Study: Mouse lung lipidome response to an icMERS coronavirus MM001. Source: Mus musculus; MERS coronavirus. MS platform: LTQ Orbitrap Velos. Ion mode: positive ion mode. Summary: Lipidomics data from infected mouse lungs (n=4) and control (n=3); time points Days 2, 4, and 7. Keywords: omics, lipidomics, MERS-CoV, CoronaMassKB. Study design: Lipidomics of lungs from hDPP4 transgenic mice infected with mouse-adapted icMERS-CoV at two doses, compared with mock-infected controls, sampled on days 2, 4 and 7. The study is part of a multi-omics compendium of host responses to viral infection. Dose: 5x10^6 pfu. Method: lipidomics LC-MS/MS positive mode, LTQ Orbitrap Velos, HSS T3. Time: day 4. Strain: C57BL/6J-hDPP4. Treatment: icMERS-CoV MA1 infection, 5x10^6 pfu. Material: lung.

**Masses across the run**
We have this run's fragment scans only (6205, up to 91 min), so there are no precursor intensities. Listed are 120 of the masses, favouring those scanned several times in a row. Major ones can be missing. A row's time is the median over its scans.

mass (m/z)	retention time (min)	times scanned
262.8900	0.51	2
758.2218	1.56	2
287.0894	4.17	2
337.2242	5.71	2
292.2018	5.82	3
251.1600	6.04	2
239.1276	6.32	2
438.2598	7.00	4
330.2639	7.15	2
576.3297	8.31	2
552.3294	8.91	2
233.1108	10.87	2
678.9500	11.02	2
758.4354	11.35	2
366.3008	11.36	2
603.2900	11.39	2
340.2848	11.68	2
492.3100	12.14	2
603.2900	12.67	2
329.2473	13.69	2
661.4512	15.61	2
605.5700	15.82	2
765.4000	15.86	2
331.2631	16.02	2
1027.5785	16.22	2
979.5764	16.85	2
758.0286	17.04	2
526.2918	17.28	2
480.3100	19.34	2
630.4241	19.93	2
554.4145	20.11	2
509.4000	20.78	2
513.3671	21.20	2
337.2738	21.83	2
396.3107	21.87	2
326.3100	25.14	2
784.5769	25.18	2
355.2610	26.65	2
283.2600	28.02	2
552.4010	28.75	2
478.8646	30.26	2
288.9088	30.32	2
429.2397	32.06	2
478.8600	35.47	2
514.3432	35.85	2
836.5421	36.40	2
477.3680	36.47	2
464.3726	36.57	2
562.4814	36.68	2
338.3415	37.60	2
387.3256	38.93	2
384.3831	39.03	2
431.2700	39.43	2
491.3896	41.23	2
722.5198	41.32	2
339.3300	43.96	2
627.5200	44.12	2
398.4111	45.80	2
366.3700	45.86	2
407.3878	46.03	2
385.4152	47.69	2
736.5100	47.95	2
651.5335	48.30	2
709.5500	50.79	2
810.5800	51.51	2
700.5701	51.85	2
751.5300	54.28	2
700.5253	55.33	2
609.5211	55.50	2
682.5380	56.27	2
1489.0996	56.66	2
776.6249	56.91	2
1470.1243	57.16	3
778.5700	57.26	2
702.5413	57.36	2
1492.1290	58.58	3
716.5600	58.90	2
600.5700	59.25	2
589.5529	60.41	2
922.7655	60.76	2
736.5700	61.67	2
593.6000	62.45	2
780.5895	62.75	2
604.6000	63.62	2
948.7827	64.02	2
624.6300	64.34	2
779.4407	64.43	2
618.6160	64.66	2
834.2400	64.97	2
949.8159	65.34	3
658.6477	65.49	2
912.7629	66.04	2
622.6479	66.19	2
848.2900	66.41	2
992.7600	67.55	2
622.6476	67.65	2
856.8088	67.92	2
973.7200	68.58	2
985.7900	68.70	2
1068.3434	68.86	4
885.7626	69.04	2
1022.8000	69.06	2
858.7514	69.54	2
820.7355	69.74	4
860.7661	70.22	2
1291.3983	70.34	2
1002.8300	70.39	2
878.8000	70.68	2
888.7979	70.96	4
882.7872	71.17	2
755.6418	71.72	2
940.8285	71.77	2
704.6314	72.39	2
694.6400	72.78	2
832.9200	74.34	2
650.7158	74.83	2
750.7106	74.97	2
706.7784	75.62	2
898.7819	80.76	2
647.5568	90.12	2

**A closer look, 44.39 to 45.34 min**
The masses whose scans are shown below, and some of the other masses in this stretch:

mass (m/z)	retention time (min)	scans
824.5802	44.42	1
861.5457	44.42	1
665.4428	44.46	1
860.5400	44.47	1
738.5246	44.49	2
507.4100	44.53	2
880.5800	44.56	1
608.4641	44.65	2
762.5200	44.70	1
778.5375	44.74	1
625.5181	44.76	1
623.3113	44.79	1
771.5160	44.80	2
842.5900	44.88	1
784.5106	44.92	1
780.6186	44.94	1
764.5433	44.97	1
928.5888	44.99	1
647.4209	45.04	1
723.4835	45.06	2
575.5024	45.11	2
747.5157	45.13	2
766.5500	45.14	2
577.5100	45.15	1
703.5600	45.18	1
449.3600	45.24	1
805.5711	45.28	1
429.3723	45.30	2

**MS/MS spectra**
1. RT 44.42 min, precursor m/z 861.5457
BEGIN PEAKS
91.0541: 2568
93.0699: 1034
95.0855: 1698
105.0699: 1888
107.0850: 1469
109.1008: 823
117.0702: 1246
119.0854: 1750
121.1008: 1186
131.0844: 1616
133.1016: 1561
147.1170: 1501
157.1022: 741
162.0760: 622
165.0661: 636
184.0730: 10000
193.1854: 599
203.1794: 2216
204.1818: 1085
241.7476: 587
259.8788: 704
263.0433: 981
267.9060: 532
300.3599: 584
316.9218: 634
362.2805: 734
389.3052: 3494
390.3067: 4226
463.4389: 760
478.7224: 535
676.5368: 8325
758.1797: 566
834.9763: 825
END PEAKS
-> Probably PS 42:8, C48H78NO10P, as [M+H]+. The selected precursor is its M+1 isotope peak.

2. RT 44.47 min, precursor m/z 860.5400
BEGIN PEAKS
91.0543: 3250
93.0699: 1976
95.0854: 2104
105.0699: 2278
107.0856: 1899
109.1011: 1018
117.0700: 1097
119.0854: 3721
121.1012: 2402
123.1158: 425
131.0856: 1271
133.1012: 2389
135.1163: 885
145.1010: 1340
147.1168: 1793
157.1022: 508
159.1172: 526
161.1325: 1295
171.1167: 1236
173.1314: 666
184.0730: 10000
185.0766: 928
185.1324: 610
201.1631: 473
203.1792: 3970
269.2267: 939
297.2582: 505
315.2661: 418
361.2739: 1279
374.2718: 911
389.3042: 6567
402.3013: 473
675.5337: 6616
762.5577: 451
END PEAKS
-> PS 42:8, C48H78NO10P, [M+H]+; phosphatidylserine by its class-specific fragments. Sum composition; the individual chains are not resolved.
Peak assignments: 402.3013 = C25H40NO3+ | 389.3042 = C25H41O3+ | 361.2739 = C23H37O3+ | 315.2661 = C22H35O+ | 297.2582 = C22H33+ | 269.2267 = C20H29+ | 203.1792 = C15H23+ | 201.1631 = C15H21+ | 185.1324 = C14H17+ | 173.1314 = C13H17+ | 171.1167 = C13H15+ | 161.1325 = C12H17+ | 159.1172 = C12H15+ | 157.1022 = C12H13+ | 147.1168 = C11H15+ | 145.1010 = C11H13+ | 135.1163 = C10H15+ | 133.1012 = C10H13+ | 131.0856 = C10H11+ | 123.1158 = C9H15+ | 121.1012 = C9H13+ | 119.0854 = C9H11+ | 117.0700 = C9H9+ | 109.1011 = C8H13+ | 107.0856 = C8H11+ | 105.0699 = C8H9+ | 95.0854 = C7H11+ | 93.0699 = C7H9+ | 91.0543 = C7H7+

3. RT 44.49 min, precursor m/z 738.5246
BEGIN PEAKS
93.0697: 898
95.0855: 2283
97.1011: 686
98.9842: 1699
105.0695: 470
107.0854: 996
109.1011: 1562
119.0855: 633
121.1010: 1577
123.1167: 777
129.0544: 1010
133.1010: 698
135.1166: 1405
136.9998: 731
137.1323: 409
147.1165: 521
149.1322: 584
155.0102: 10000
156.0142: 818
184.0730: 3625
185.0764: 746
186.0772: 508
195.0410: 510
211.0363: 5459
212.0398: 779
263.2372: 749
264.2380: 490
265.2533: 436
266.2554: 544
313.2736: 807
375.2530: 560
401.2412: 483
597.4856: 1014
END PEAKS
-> Small ions: 149.1322 C11H17+, 147.1165 C11H15+, 135.1166 C10H15+, 133.1010 C10H13+, 123.1167 C9H15+, 121.1010 C9H13+, 119.0855 C9H11+, 109.1011 C8H13+, 107.0854 C8H11+, 97.1011 C7H13+, 95.0855 C7H11+, 93.0697 C7H9+. Tentative formulas, best first: C38H77NO10P+ 0.27. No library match.

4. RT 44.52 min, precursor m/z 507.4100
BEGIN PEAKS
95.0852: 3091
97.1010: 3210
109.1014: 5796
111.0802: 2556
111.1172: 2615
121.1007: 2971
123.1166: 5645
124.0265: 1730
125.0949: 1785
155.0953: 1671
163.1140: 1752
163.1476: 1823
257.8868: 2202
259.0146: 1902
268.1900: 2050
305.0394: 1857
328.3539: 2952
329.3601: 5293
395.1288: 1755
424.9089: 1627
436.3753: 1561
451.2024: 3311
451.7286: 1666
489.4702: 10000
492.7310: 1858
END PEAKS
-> Small ions: 163.1476 C12H19+, 123.1166 C9H15+, 121.1007 C9H13+, 111.1172 C8H15+, 109.1014 C8H13+, 97.1010 C7H13+, 95.0852 C7H11+. No formula scored well. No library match.

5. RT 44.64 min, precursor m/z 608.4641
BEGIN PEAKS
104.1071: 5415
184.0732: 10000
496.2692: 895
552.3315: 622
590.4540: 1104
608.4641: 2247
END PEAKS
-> [M+H]+ of LPC 24:0, C32H66NO7P (rule-based lipid annotation). The spectrum gives chain length, not branching or attachment site.
Peak assignments: 608.4641 = C32H67NO7P+ (precursor) | 590.4540 = C32H65NO6P+ (H2O lost) | 184.0732 = C5H15NO4P+ | 104.1071 = C5H14NO+

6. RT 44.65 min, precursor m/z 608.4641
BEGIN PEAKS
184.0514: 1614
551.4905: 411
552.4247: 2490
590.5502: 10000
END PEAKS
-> Tentative composition C32H67NO7P+. Much of the strong signal is not assigned to this ion.

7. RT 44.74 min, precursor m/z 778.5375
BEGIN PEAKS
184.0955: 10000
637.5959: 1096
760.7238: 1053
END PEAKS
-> Tentatively the lipid PC 36:6 (C44H76NO8P, [M+H]+).
Peak assignments: 184.0955 = C9H14NO3+

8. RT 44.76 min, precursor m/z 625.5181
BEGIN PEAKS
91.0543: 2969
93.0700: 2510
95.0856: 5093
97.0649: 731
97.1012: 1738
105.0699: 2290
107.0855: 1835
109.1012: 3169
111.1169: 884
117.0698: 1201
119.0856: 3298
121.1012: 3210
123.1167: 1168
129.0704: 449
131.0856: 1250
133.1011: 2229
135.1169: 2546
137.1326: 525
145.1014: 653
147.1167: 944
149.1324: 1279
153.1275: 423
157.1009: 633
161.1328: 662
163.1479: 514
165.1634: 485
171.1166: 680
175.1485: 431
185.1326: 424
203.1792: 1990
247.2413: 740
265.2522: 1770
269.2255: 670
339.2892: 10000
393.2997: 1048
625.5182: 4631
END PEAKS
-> Ion C41H69O4+, likely [M+H-H2O]+ of C41H70O5; structure open.
Peak assignments: 625.5182 = C41H69O4+ (precursor) | 393.2997 = C24H41O4+ | 339.2892 = C21H39O3+ | 269.2255 = C20H29+ | 265.2522 = C18H33O+ | 247.2413 = C18H31+ | 203.1792 = C15H23+ | 185.1326 = C14H17+ | 175.1485 = C13H19+ | 171.1166 = C13H15+ | 165.1634 = C12H21+ | 163.1479 = C12H19+ | 161.1328 = C12H17+ | 157.1009 = C12H13+ | 153.1275 = C10H17O+ | 149.1324 = C11H17+ | 147.1167 = C11H15+ | 145.1014 = C11H13+ | 137.1326 = C10H17+ | 135.1169 = C10H15+ | 133.1011 = C10H13+ | 131.0856 = C10H11+ | 129.0704 = C10H9+ | 123.1167 = C9H15+ | 121.1012 = C9H13+ | 119.0856 = C9H11+ | 117.0698 = C9H9+ | 111.1169 = C8H15+ | 109.1012 = C8H13+ | 107.0855 = C8H11+ | 105.0699 = C8H9+ | 97.1012 = C7H13+ | 97.0649 = C6H9O+ | 95.0856 = C7H11+ | 93.0700 = C7H9+ | 91.0543 = C7H7+

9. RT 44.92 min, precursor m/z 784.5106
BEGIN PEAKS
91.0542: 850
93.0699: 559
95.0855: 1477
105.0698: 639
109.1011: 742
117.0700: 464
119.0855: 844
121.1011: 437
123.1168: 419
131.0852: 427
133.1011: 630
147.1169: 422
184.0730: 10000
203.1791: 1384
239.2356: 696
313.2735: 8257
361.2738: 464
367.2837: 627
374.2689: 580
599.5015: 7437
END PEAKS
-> Lipid: PS 36:4 (C42H74NO10P, [M+H]+). Sum composition; the individual chains are not resolved.
Peak assignments: 599.5015 = C39H67O4+ | 374.2689 = C23H36NO3+ | 367.2837 = C22H39O4+ | 361.2738 = C23H37O3+ | 313.2735 = C19H37O3+ | 239.2356 = C16H31O+ | 203.1791 = C15H23+ | 147.1169 = C11H15+ | 133.1011 = C10H13+ | 131.0852 = C10H11+ | 123.1168 = C9H15+ | 121.1011 = C9H13+ | 119.0855 = C9H11+ | 117.0700 = C9H9+ | 109.1011 = C8H13+ | 105.0698 = C8H9+ | 95.0855 = C7H11+ | 93.0699 = C7H9+ | 91.0542 = C7H7+

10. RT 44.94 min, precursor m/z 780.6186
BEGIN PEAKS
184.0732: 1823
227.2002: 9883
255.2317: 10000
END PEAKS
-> Ion C42H86NO11+, likely [M+NH4]+ of C42H82O11; structure open. Likely class: Glycerolipids.
Candidates for C42H82O11 [M+NH4]+, with the chance of each: 21% CCCCCCCCCCCCCC(=O)OCCOCCOCCOCCOCCOCCOCCOCCOC(=O)CCCCCCCCCCC (in silico) | 79% not listed
Peak assignments: 255.2317 = C16H31O2+ | 227.2002 = C14H27O2+

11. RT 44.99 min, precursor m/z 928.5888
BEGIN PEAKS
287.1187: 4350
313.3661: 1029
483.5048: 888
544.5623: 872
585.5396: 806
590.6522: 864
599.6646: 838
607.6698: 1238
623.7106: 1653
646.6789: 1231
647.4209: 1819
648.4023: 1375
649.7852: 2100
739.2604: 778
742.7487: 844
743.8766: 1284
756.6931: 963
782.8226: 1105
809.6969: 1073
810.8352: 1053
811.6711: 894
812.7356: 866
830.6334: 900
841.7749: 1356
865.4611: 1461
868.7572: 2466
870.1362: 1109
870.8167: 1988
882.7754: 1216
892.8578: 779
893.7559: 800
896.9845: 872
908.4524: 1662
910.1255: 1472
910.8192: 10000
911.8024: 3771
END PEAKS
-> Tentative composition C49H87NO13P+. Much of the strong signal is not assigned to this ion.

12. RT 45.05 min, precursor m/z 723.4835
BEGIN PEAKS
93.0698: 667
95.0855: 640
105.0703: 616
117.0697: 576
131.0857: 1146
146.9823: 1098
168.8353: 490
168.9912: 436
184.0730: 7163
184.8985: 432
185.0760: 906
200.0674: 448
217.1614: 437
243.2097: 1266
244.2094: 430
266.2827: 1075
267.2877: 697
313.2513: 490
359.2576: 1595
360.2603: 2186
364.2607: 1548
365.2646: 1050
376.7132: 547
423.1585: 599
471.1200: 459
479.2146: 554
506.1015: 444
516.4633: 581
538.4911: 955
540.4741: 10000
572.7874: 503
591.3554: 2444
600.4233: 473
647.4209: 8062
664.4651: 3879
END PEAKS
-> Small ions: 131.0857 C10H11+, 117.0697 C9H9+, 105.0703 C8H9+, 95.0855 C7H11+, 93.0698 C7H9+. No formula scored well. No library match.

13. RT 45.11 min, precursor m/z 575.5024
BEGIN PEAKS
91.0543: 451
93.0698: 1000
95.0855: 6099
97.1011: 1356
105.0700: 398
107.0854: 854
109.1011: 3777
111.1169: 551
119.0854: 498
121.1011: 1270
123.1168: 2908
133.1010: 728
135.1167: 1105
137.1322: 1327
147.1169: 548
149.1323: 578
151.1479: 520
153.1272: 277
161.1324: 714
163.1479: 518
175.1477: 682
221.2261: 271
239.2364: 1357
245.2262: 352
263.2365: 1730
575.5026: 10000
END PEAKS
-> Ion C37H67O4+, likely [M+H-H2O]+ of C37H68O5; structure open. Likely class: Glycerolipids.
Peak assignments: 575.5026 = C37H67O4+ (precursor) | 263.2365 = C18H31O+ | 245.2262 = C18H29+ | 239.2364 = C16H31O+ | 221.2261 = C16H29+ | 175.1477 = C13H19+ | 163.1479 = C12H19+ | 161.1324 = C12H17+ | 153.1272 = C10H17O+ | 151.1479 = C11H19+ | 149.1323 = C11H17+ | 147.1169 = C11H15+ | 137.1322 = C10H17+ | 135.1167 = C10H15+ | 133.1010 = C10H13+ | 123.1168 = C9H15+ | 121.1011 = C9H13+ | 119.0854 = C9H11+ | 111.1169 = C8H15+ | 109.1011 = C8H13+ | 107.0854 = C8H11+ | 105.0700 = C8H9+ | 97.1011 = C7H13+ | 95.0855 = C7H11+ | 93.0698 = C7H9+ | 91.0543 = C7H7+

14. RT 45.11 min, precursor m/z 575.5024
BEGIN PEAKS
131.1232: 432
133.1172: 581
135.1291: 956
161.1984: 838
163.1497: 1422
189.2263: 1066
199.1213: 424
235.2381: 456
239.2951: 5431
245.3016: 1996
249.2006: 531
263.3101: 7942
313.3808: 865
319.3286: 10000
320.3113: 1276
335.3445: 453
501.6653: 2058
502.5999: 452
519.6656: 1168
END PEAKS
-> Composition C37H67O4+; not identified further. A better scan would help confirm this.

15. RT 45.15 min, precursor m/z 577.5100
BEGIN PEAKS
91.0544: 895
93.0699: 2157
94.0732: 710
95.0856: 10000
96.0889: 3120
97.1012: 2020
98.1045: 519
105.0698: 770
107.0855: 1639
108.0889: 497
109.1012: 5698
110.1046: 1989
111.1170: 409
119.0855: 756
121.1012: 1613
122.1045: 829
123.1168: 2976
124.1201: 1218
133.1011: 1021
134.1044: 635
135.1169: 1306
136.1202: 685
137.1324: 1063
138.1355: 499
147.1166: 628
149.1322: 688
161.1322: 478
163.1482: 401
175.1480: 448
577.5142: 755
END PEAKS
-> Small ions: 149.1322 C11H17+, 147.1166 C11H15+, 137.1324 C10H17+, 135.1169 C10H15+, 133.1011 C10H13+, 123.1168 C9H15+, 121.1012 C9H13+, 119.0855 C9H11+, 109.1012 C8H13+, 107.0855 C8H11+, 105.0698 C8H9+, 97.1012 C7H13+, 95.0856 C7H11+, 93.0699 C7H9+, 91.0544 C7H7+. No formula scored well. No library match.

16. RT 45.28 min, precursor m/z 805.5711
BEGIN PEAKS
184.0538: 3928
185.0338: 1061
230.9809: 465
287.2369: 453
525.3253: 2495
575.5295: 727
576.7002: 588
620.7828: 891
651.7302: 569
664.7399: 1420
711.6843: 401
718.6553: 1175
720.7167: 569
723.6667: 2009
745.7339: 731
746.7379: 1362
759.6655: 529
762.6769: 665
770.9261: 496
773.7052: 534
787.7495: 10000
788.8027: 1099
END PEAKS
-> Tentative composition C42H82N2O10P+. This ion alone may not settle the call.

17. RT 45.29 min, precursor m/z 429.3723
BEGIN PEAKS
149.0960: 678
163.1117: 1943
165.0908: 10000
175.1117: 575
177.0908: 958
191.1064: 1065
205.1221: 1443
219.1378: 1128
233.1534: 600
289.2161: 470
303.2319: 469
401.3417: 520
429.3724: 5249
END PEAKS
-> Composition C29H49O2+; not identified further. Likely class: Prenol lipids.
Peak assignments: 429.3724 = C29H49O2+ (precursor) | 401.3417 = C27H45O2+ (C2H4 lost) | 303.2319 = C20H31O2+ | 289.2161 = C19H29O2+ | 233.1534 = C15H21O2+ | 219.1378 = C14H19O2+ | 205.1221 = C13H17O2+ | 191.1064 = C12H15O2+ | 177.0908 = C11H13O2+ | 175.1117 = C12H15O+ | 165.0908 = C10H13O2+ | 163.1117 = C11H15O+ | 149.0960 = C10H13O+

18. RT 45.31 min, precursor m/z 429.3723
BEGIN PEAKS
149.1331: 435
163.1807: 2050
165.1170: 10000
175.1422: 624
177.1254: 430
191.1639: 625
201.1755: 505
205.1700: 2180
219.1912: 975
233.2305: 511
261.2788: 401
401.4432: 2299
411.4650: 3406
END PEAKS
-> Tentative composition C29H49O2+. A better scan would help confirm this. Much of the strong signal is not assigned to this ion.

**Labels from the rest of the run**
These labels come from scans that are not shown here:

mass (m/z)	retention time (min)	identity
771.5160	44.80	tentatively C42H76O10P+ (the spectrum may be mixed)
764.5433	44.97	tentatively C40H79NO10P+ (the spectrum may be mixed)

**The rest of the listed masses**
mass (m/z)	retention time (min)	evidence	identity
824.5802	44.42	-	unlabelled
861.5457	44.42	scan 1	perhaps an isotope peak of C48H79NO10P+
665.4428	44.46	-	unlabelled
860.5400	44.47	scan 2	PS 42:8, C48H78NO10P [M+H]+
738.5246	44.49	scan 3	unlabelled
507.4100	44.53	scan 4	unlabelled
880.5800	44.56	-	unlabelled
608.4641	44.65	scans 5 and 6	LPC 24:0, C32H66NO7P [M+H]+
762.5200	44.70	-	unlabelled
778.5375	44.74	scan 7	tentatively PC 36:6, C44H76NO8P [M+H]+
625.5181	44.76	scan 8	probably C41H70O5 [M+H-H2O]+
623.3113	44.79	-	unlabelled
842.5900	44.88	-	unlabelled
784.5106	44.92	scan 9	PS 36:4, C42H74NO10P [M+H]+
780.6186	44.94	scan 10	probably C42H82O11 [M+NH4]+
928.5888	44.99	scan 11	tentatively C49H87NO13P+ (the spectrum may be mixed)
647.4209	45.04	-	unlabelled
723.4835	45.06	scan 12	unlabelled
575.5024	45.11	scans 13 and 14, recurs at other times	probably C37H68O5 [M+H-H2O]+ (perhaps background, or a peak's tail)
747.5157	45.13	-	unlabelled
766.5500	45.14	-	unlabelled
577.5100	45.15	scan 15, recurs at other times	unlabelled (perhaps background, or a peak's tail)
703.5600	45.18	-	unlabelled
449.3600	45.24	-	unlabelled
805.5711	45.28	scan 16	tentatively C42H82N2O10P+
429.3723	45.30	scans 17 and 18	C29H49O2+